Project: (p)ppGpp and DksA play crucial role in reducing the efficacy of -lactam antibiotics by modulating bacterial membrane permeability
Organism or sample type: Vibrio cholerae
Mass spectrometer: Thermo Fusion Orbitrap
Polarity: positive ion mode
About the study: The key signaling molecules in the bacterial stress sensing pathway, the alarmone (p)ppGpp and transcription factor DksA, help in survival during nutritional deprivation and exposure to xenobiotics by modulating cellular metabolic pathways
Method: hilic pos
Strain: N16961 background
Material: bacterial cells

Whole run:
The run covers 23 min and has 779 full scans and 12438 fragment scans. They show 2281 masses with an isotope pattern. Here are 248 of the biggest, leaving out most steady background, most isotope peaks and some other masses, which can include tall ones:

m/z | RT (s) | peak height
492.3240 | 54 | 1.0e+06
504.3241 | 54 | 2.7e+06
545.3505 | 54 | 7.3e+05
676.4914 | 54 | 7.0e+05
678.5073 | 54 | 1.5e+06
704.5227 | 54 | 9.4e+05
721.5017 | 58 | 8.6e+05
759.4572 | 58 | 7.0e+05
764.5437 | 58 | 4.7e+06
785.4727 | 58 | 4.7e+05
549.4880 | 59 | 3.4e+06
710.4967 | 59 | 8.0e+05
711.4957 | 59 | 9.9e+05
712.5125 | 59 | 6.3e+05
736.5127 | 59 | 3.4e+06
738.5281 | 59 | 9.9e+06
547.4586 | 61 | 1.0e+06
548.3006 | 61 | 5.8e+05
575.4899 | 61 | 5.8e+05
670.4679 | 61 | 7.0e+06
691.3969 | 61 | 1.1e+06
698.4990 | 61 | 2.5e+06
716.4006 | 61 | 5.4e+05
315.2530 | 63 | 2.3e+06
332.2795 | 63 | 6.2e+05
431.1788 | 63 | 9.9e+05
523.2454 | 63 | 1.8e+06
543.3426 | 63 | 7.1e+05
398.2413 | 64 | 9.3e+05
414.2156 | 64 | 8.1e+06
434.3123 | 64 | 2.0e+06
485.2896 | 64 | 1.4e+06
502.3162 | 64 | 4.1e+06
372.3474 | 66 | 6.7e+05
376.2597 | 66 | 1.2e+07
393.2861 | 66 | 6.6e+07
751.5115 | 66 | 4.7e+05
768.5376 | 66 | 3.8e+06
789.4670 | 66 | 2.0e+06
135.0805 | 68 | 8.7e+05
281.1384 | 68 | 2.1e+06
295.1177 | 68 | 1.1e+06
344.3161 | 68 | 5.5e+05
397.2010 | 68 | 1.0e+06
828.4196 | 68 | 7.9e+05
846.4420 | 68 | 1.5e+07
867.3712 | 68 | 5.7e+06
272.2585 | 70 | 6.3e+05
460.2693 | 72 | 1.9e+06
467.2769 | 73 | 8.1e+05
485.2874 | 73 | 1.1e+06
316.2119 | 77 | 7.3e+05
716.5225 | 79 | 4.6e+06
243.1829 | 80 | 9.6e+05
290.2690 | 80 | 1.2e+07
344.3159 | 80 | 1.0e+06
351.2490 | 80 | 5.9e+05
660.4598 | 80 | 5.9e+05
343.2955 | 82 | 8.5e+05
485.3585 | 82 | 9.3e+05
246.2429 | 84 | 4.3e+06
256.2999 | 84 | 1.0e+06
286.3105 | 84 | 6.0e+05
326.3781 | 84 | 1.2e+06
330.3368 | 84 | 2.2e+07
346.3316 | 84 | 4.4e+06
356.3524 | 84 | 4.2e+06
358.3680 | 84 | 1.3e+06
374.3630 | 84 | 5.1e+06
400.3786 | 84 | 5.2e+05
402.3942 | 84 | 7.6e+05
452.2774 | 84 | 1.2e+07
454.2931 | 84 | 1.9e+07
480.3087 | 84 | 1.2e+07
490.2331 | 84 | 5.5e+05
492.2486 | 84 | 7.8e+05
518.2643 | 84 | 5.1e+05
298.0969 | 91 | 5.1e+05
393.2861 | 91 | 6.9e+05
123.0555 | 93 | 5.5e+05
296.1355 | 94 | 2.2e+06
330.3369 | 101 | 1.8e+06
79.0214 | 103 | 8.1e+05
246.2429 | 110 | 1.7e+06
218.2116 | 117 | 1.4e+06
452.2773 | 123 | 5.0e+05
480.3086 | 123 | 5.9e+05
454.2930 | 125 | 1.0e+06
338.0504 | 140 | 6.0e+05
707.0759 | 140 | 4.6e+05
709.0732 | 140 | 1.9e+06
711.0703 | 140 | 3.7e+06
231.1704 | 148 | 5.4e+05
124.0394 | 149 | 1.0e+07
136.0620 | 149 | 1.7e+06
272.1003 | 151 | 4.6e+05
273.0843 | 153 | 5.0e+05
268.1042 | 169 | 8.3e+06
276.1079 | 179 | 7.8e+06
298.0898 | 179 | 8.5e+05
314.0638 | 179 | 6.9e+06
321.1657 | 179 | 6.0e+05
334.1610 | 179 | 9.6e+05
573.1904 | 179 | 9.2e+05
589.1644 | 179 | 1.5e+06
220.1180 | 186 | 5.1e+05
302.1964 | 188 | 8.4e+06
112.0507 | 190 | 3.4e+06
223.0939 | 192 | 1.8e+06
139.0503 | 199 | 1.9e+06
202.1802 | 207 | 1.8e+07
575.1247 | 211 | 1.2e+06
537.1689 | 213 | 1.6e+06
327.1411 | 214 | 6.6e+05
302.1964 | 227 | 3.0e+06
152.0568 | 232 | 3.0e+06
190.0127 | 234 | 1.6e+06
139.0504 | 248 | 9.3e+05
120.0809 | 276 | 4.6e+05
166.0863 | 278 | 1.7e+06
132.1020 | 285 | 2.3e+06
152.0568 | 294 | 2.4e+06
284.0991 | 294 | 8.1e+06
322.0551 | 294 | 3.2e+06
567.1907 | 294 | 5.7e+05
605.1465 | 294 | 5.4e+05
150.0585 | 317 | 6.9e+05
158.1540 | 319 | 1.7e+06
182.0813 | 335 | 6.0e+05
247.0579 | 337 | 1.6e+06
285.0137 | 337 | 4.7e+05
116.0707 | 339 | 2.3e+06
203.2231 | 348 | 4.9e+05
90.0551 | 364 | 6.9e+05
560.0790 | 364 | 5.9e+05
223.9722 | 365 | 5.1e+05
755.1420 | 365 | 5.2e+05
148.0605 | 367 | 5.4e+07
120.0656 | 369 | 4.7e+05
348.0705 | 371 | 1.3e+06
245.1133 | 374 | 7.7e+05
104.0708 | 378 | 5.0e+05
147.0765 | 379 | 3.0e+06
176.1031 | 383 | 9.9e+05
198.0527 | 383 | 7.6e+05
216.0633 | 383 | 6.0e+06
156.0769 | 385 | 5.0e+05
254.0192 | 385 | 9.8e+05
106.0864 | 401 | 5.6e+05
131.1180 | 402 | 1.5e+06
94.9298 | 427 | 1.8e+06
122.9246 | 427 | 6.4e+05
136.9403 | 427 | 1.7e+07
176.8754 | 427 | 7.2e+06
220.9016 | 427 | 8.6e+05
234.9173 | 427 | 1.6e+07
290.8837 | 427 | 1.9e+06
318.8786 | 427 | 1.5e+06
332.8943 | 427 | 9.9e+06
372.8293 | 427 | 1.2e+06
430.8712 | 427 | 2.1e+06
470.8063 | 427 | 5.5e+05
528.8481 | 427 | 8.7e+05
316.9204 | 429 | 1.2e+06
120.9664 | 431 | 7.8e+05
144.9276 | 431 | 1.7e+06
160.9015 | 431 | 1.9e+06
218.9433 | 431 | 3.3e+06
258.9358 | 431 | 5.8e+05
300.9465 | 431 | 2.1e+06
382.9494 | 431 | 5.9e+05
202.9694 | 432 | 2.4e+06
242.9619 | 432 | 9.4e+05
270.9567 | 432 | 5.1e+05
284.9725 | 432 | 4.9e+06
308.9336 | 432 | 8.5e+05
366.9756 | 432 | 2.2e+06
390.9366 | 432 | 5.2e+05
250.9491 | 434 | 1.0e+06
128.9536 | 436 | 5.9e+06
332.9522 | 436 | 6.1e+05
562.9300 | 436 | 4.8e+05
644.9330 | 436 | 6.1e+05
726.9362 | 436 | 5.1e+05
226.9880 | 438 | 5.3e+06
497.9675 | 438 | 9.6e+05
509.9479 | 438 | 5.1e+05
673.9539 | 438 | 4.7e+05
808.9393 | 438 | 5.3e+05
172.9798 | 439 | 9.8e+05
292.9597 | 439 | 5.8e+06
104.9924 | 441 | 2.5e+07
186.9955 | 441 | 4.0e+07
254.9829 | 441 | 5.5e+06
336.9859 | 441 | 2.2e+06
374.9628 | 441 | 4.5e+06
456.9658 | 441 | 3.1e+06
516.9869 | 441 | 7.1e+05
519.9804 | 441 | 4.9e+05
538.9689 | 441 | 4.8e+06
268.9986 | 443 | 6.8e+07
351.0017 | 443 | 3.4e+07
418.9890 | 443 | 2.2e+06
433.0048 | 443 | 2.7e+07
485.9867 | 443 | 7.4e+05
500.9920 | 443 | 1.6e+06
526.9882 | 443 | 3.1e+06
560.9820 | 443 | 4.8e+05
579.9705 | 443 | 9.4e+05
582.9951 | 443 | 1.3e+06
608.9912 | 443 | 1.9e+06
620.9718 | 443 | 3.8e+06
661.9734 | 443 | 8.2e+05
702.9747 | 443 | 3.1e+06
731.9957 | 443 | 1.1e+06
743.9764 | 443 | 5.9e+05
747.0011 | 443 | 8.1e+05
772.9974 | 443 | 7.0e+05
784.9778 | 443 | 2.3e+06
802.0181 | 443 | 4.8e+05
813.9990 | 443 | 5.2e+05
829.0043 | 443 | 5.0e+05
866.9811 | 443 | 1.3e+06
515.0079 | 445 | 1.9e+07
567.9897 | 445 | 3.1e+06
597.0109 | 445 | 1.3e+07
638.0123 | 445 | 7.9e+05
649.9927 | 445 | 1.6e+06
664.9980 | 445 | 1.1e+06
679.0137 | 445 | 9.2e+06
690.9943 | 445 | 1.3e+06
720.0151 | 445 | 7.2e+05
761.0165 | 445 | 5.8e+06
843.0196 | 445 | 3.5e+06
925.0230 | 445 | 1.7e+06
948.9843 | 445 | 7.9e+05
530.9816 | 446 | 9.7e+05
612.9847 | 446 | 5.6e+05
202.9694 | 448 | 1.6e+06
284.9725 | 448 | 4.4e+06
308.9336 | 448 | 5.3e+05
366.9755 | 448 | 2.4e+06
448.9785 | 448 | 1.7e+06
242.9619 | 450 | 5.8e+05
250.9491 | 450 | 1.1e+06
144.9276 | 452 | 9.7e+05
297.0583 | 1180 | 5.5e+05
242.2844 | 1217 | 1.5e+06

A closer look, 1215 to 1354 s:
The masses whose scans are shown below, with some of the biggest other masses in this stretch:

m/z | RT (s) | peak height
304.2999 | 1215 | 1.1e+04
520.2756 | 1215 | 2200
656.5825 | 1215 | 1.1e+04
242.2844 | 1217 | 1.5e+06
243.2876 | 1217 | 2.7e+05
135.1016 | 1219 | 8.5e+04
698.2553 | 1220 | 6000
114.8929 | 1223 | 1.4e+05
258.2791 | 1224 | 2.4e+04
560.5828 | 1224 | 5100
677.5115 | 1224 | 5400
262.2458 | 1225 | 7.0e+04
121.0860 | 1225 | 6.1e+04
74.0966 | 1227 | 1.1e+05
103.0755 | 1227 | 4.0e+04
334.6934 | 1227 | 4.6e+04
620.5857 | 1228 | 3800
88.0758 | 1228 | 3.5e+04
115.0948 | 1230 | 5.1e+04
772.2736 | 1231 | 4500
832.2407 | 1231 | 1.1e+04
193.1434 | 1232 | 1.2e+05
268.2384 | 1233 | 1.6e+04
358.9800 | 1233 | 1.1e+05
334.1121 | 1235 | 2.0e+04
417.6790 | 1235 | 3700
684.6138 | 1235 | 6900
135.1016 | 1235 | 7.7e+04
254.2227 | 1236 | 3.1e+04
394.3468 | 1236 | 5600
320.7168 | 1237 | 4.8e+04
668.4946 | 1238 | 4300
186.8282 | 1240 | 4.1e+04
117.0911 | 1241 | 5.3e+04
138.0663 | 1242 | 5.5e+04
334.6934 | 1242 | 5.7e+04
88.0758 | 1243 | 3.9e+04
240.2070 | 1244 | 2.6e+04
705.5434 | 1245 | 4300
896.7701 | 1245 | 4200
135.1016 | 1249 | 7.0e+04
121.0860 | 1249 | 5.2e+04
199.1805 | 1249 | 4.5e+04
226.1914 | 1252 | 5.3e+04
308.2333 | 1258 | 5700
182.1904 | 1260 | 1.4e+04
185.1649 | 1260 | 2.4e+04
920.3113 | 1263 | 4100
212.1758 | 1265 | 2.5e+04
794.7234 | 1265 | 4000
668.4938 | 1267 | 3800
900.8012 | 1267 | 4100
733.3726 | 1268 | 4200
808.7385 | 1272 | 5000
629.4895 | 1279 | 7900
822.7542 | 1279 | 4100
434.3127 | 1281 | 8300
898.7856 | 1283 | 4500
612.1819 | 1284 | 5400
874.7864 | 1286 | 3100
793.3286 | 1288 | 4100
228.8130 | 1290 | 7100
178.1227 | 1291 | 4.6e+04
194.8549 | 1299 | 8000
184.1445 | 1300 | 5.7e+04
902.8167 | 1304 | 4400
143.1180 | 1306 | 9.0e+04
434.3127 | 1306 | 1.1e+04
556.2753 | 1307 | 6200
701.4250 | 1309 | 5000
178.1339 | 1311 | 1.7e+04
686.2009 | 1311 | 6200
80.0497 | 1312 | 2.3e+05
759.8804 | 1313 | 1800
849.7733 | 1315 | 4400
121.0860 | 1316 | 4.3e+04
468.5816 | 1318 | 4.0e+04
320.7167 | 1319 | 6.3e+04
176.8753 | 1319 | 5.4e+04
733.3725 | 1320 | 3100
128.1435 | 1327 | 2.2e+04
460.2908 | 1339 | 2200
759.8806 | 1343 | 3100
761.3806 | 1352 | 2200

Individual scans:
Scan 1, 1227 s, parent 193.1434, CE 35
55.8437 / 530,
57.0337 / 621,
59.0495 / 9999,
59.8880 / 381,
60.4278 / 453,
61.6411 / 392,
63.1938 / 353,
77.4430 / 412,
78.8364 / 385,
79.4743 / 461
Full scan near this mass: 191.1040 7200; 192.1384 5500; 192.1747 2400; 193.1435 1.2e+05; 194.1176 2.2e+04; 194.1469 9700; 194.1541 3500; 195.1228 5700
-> Ion C9H21O4+, likely [M+H]+ of C9H20O4; structure open. Confidence 0.72.
Peaks: 59.0495: C3H7O+; 57.0337: C3H5O+

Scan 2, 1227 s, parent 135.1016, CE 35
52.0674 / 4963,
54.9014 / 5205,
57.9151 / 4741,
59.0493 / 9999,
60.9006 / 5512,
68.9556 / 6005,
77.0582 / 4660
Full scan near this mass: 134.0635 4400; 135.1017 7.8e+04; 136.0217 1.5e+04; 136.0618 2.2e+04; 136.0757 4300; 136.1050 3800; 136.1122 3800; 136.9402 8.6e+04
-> Ion C6H15O3+, likely [M+H]+ of C6H14O3; structure open. Some main peaks are unassigned, so the spectrum may be mixed.

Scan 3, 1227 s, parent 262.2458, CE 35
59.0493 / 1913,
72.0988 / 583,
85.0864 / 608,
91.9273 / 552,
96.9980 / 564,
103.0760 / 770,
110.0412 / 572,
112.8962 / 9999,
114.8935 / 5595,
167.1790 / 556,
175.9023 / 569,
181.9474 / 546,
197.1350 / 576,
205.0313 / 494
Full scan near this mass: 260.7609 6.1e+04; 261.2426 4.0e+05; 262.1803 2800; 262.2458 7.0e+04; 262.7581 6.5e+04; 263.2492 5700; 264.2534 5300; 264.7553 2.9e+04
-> The ion is C15H33O3+. The selected precursor is its M+1 isotope peak.

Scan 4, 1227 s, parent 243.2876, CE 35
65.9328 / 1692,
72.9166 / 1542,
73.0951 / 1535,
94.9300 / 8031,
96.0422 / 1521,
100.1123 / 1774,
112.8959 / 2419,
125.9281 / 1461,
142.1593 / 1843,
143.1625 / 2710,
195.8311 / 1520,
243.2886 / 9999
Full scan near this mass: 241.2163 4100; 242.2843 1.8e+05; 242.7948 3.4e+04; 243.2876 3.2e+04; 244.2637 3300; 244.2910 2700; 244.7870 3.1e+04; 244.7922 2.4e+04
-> The ion is C16H36N+. The selected precursor is its M+1 isotope peak. The spectrum may be mixed.

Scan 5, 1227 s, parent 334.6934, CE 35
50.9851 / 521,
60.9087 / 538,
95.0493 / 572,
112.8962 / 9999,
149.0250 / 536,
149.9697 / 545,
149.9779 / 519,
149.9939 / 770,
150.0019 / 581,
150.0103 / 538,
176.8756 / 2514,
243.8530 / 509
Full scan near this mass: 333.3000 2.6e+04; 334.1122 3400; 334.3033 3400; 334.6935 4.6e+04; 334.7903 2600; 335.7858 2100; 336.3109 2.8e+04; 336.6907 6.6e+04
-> Reads as inorganic or metal-containing ion. Confidence 0.80.

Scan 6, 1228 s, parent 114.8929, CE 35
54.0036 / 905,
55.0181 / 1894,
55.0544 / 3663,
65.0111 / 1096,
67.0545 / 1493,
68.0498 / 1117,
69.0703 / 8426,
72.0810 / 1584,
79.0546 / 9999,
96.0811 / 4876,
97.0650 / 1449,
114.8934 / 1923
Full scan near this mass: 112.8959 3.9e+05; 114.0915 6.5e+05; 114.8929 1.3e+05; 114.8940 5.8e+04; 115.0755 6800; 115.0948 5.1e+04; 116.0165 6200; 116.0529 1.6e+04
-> Unknown.

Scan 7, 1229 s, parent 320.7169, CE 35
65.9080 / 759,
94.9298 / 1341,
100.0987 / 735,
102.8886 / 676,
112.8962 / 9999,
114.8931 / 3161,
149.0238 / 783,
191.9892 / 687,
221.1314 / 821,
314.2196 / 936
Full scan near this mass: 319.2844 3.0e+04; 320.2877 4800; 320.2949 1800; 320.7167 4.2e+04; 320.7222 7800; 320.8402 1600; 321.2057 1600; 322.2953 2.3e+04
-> Reads as inorganic or metal-containing ion. This scan alone may not settle the call. Confidence 0.78.

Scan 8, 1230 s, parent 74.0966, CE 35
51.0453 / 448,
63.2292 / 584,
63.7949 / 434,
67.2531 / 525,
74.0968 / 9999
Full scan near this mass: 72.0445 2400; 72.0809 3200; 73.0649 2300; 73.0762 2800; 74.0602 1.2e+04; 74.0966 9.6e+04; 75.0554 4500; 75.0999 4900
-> Ion formula probably C4H12N+. This scan alone may not settle the call.

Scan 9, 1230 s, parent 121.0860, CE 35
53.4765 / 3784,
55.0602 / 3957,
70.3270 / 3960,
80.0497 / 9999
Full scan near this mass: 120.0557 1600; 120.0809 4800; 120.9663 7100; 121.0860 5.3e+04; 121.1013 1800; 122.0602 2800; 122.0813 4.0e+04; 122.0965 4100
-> Ion formula probably C5H13O3+. This scan alone may not settle the call. Some main peaks are unassigned, so the spectrum may be mixed.

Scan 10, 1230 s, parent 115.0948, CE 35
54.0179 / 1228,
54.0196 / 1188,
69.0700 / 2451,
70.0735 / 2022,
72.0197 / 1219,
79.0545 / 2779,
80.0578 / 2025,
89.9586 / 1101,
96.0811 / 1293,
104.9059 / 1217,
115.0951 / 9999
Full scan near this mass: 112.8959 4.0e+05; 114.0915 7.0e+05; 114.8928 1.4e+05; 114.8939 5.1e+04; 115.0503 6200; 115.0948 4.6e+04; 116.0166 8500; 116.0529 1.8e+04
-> The ion is C6H12NO+. The selected precursor is its M+1 isotope peak. The spectrum may be mixed.

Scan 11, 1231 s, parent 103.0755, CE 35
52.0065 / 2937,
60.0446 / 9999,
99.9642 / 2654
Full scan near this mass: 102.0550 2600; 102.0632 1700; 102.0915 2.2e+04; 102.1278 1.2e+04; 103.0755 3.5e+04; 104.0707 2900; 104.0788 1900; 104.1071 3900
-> The ion is C5H11O2+. Possibly formed in the source. Some main peaks are unassigned, so the spectrum may be mixed.

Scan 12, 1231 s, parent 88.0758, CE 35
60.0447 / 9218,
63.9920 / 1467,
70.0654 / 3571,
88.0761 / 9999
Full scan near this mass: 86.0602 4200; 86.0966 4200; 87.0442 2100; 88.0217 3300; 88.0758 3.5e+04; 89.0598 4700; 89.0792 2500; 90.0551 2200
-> Ion C4H10NO+, likely [M+H]+ of C4H9NO; structure open. Confidence 0.83.
Peaks: 88.0761: C4H10NO+ (precursor); 70.0654: C4H8N+; 60.0447: C2H6NO+
Possible structures (probability): 38% N-ethylacetamide, CCNC(C)=O as [M+H]+; 12% Butyramide, CCCC(N)=O as [M+H]+; 9% 1-hydroxy-1-methylazetidin-1-ium, C[N+]1(O)CCC1 as [M]+; 41% other

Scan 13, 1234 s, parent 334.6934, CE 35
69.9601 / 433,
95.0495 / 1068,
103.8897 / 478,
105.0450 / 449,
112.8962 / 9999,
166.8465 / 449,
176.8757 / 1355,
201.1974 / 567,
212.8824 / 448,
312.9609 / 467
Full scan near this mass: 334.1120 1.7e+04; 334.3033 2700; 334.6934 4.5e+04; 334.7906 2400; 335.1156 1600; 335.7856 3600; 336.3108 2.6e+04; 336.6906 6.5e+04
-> Reads as inorganic or metal-containing ion. This scan alone may not settle the call. Confidence 0.78.

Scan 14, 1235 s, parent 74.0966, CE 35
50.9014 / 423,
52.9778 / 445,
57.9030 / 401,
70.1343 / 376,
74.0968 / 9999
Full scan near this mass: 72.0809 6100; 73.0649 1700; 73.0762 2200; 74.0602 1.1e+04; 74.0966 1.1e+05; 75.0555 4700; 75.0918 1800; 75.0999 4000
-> Ion formula probably C4H12N+.

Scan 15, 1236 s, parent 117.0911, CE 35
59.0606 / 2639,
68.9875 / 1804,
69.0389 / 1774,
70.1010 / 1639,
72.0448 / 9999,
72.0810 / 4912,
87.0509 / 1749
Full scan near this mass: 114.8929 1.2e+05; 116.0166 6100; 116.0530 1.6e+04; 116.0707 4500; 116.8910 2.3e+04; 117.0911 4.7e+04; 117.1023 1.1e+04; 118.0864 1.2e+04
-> Ion formula probably C6H13O2+. Some main peaks are unassigned, so the spectrum may be mixed.

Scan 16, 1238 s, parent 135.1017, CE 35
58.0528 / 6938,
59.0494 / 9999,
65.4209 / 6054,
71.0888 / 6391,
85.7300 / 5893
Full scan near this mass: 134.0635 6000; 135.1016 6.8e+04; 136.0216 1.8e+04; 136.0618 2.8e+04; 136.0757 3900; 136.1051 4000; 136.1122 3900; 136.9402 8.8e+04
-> Ion C6H15O3+, likely [M+H]+ of C6H14O3; structure open. Some main peaks are unassigned, so the spectrum may be mixed.

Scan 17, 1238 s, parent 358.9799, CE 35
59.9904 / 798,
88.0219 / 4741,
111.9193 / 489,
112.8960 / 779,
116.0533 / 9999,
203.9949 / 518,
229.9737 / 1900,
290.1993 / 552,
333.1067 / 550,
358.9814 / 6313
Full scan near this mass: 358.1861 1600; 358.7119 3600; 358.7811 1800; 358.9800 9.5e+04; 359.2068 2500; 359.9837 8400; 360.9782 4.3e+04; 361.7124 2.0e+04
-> Likely aluminium adduct ion: AlC15H8O7S+. Confidence 0.62.

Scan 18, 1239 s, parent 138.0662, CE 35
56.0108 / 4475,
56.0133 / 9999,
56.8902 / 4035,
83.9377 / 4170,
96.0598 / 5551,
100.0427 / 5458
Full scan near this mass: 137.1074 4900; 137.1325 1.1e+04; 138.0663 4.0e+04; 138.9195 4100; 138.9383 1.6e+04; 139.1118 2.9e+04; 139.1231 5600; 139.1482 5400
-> Ion formula probably C6H8N3O+. Some main peaks are unassigned, so the spectrum may be mixed.

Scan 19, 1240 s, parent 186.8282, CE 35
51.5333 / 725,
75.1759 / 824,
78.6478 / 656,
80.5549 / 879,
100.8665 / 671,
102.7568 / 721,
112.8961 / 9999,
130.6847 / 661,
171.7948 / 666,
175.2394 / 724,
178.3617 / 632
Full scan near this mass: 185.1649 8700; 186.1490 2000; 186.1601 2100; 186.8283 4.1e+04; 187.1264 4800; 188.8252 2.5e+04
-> Reads as inorganic or metal-containing ion. This scan alone may not settle the call. Confidence 0.78.

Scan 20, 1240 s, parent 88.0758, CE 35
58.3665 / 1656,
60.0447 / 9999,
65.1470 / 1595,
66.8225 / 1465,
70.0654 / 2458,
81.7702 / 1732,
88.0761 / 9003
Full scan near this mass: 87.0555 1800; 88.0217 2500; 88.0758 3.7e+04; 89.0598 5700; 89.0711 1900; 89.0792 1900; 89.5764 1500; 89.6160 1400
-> Ion C4H10NO+, likely [M+H]+ of C4H9NO; structure open. Confidence 0.97.
Peaks: 88.0761: C4H10NO+ (precursor); 70.0654: C4H8N+; 60.0447: C2H6NO+
Possible structures for C4H9NO [M+H]+ (probability): 41% N-ethylacetamide, CCNC(C)=O; 59% other

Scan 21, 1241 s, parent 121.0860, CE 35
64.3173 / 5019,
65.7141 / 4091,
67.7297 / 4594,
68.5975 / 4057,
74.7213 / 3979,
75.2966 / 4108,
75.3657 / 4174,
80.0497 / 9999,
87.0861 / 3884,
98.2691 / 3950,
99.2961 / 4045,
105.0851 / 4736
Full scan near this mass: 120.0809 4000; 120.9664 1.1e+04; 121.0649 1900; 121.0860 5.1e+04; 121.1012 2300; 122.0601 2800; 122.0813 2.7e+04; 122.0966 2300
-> Ion formula probably C5H13O3+. Some main peaks are unassigned, so the spectrum may be mixed.

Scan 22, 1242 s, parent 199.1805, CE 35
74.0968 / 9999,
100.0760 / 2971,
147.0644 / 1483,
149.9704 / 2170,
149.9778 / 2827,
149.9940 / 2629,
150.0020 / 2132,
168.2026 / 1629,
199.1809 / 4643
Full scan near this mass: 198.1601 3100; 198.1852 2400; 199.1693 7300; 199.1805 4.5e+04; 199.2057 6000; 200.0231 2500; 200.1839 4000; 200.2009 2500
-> Ion C11H23N2O+, likely [M+H]+ of C11H22N2O; structure open. Confidence 0.83.
Peaks: 199.1809: C11H23N2O+ (precursor); 100.0760: C5H10NO+; 74.0968: C4H12N+

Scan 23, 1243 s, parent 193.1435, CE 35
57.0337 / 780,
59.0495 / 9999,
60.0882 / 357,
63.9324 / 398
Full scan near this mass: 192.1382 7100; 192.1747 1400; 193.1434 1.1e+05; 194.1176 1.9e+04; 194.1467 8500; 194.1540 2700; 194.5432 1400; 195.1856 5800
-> Ion C9H21O4+, likely [M+H]+ of C9H20O4; structure open. Confidence 0.76.
Peaks: 59.0495: C3H7O+; 57.0337: C3H5O+

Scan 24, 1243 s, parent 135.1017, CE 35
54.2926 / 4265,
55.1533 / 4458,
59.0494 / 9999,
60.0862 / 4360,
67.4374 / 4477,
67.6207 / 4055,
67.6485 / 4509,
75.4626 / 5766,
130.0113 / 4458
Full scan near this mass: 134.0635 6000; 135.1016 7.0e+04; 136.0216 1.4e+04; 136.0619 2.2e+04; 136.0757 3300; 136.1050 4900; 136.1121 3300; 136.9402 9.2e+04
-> Ion C6H15O3+, likely [M+H]+ of C6H14O3; structure open. Some main peaks are unassigned, so the spectrum may be mixed.

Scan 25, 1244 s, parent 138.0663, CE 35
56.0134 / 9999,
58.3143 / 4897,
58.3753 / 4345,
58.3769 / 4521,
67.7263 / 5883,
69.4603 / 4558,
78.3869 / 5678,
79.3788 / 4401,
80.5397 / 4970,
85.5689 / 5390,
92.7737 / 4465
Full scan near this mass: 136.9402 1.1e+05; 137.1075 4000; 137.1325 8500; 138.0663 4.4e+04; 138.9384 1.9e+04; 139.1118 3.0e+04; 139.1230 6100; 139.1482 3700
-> The ion is C6H8N3O+. This scan alone may not settle the call. Some main peaks are unassigned, so the spectrum may be mixed.

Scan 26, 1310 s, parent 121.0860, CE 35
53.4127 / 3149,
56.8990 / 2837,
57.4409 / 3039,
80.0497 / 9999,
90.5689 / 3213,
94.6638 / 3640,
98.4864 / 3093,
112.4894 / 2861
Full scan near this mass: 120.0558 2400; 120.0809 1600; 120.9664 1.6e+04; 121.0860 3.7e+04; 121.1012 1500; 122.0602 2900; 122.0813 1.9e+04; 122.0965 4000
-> The ion is C5H13O3+. This scan alone may not settle the call. Some main peaks are unassigned, so the spectrum may be mixed.

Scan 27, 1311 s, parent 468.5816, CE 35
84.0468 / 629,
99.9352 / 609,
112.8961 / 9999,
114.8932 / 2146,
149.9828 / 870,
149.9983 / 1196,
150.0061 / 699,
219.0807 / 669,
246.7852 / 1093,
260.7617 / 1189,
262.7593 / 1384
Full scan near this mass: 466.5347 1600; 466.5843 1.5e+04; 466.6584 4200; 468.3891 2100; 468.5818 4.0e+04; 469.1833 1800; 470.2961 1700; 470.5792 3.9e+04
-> Reads as inorganic or metal-containing ion. Confidence 0.80.

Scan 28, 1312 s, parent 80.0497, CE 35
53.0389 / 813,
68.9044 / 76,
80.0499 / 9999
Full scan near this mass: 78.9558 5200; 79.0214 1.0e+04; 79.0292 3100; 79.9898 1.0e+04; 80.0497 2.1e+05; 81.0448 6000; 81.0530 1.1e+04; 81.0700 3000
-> The ion is C5H6N+. This scan alone may not settle the call. Confidence 0.98.
Peaks: 80.0499: C5H6N+ (precursor); 53.0389: C4H5+

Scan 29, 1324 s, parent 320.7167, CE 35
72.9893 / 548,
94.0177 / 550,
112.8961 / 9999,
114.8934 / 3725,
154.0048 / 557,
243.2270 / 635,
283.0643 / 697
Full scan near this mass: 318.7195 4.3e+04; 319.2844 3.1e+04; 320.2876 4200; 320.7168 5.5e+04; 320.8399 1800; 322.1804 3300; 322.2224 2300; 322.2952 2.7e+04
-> Reads as inorganic or metal-containing ion. This scan alone may not settle the call. Confidence 0.78.

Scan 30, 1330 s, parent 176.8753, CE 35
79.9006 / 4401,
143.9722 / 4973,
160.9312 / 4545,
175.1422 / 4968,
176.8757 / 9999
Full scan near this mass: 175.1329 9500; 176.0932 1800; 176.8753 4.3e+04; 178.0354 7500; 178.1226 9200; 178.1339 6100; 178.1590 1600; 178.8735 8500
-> Reads as inorganic or metal-containing ion. Confidence 0.65.

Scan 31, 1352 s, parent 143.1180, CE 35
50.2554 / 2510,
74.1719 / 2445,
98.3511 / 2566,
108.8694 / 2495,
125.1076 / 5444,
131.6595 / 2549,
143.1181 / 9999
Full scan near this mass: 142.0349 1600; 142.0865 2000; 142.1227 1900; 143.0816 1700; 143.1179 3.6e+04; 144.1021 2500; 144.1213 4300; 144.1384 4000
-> The ion is C7H15N2O+. This scan alone may not settle the call.

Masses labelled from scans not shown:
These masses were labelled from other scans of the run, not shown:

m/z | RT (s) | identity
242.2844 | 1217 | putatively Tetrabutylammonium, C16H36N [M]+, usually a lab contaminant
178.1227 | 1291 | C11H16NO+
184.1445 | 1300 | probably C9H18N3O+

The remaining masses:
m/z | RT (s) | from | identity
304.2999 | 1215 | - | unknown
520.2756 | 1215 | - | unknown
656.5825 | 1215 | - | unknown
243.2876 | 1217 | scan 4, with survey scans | probably an isotope peak of 242.2844
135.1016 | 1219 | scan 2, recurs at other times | probably C6H14O3 [M+H]+ (the spectrum may be mixed) (perhaps background, or a peak's tail)
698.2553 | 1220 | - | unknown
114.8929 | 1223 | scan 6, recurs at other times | unknown (perhaps background, or a peak's tail)
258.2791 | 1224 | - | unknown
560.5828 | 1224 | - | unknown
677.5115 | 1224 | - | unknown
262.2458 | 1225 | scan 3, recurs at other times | perhaps an isotope peak of C15H33O3+ (perhaps background, or a peak's tail)
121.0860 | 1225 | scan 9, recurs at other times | tentatively C5H13O3+ (the spectrum may be mixed) (perhaps background, or a peak's tail)
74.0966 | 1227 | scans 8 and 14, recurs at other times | tentatively C4H12N+ (perhaps background, or a peak's tail)
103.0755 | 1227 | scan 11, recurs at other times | probably C5H11O2+ (the spectrum may be mixed) (perhaps background, or a peak's tail)
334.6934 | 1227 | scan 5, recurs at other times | probably an inorganic or metal-containing ion (perhaps background, or a peak's tail)
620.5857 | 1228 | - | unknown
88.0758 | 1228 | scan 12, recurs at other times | probably C4H9NO [M+H]+ (perhaps background, or a peak's tail)
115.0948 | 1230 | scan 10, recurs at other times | perhaps an isotope peak of C6H12NO+ (perhaps background, or a peak's tail)
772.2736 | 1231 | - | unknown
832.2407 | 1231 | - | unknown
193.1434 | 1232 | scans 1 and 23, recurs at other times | probably C9H20O4 [M+H]+ (perhaps background, or a peak's tail)
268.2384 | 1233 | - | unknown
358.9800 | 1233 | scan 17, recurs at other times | probably an aluminium adduct ion (perhaps background, or a peak's tail)
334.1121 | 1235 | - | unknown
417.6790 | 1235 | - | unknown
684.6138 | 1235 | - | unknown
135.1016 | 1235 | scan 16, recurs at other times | probably C6H14O3 [M+H]+ (the spectrum may be mixed) (perhaps background, or a peak's tail)
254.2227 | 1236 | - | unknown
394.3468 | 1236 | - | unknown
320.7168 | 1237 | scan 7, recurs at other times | probably an inorganic or metal-containing ion (perhaps background, or a peak's tail)
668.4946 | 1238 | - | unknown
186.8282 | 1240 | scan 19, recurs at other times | probably an inorganic or metal-containing ion (perhaps background, or a peak's tail)
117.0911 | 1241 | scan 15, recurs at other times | tentatively C6H13O2+ (the spectrum may be mixed) (perhaps background, or a peak's tail)
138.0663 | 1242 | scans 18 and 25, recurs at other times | tentatively C6H8N3O+ (the spectrum may be mixed) (perhaps background, or a peak's tail)
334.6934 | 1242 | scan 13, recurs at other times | probably an inorganic or metal-containing ion (perhaps background, or a peak's tail)
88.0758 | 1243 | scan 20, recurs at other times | probably C4H9NO [M+H]+ (perhaps background, or a peak's tail)
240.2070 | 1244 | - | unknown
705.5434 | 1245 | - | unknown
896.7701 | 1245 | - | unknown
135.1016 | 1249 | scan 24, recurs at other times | probably C6H14O3 [M+H]+ (the spectrum may be mixed) (perhaps background, or a peak's tail)
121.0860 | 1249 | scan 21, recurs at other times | tentatively C5H13O3+ (the spectrum may be mixed) (perhaps background, or a peak's tail)
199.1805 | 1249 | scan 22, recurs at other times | probably C11H22N2O [M+H]+ (perhaps background, or a peak's tail)
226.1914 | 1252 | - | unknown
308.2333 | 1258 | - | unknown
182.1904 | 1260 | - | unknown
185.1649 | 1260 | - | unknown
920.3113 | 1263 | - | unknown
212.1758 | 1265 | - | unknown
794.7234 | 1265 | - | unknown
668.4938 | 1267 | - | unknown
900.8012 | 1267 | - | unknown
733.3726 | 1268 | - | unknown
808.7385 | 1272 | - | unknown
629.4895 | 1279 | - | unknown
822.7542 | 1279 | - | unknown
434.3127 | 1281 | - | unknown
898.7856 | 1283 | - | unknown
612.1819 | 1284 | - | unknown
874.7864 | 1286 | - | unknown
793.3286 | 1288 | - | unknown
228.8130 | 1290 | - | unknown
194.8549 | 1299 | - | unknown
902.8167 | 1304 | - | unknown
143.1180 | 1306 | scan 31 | probably C7H15N2O+
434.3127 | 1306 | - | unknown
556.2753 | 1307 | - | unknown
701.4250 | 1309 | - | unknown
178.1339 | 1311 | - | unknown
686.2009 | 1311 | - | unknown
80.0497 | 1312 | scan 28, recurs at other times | probably C5H6N+ (perhaps background, or a peak's tail)
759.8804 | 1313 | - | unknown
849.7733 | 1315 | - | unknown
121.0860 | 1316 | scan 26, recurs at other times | probably C5H13O3+ (the spectrum may be mixed) (perhaps background, or a peak's tail)
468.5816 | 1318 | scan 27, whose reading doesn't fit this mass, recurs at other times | unknown (perhaps background, or a peak's tail)
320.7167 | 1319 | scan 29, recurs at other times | probably an inorganic or metal-containing ion (perhaps background, or a peak's tail)
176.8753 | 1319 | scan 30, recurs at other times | probably an inorganic or metal-containing ion (perhaps background, or a peak's tail)
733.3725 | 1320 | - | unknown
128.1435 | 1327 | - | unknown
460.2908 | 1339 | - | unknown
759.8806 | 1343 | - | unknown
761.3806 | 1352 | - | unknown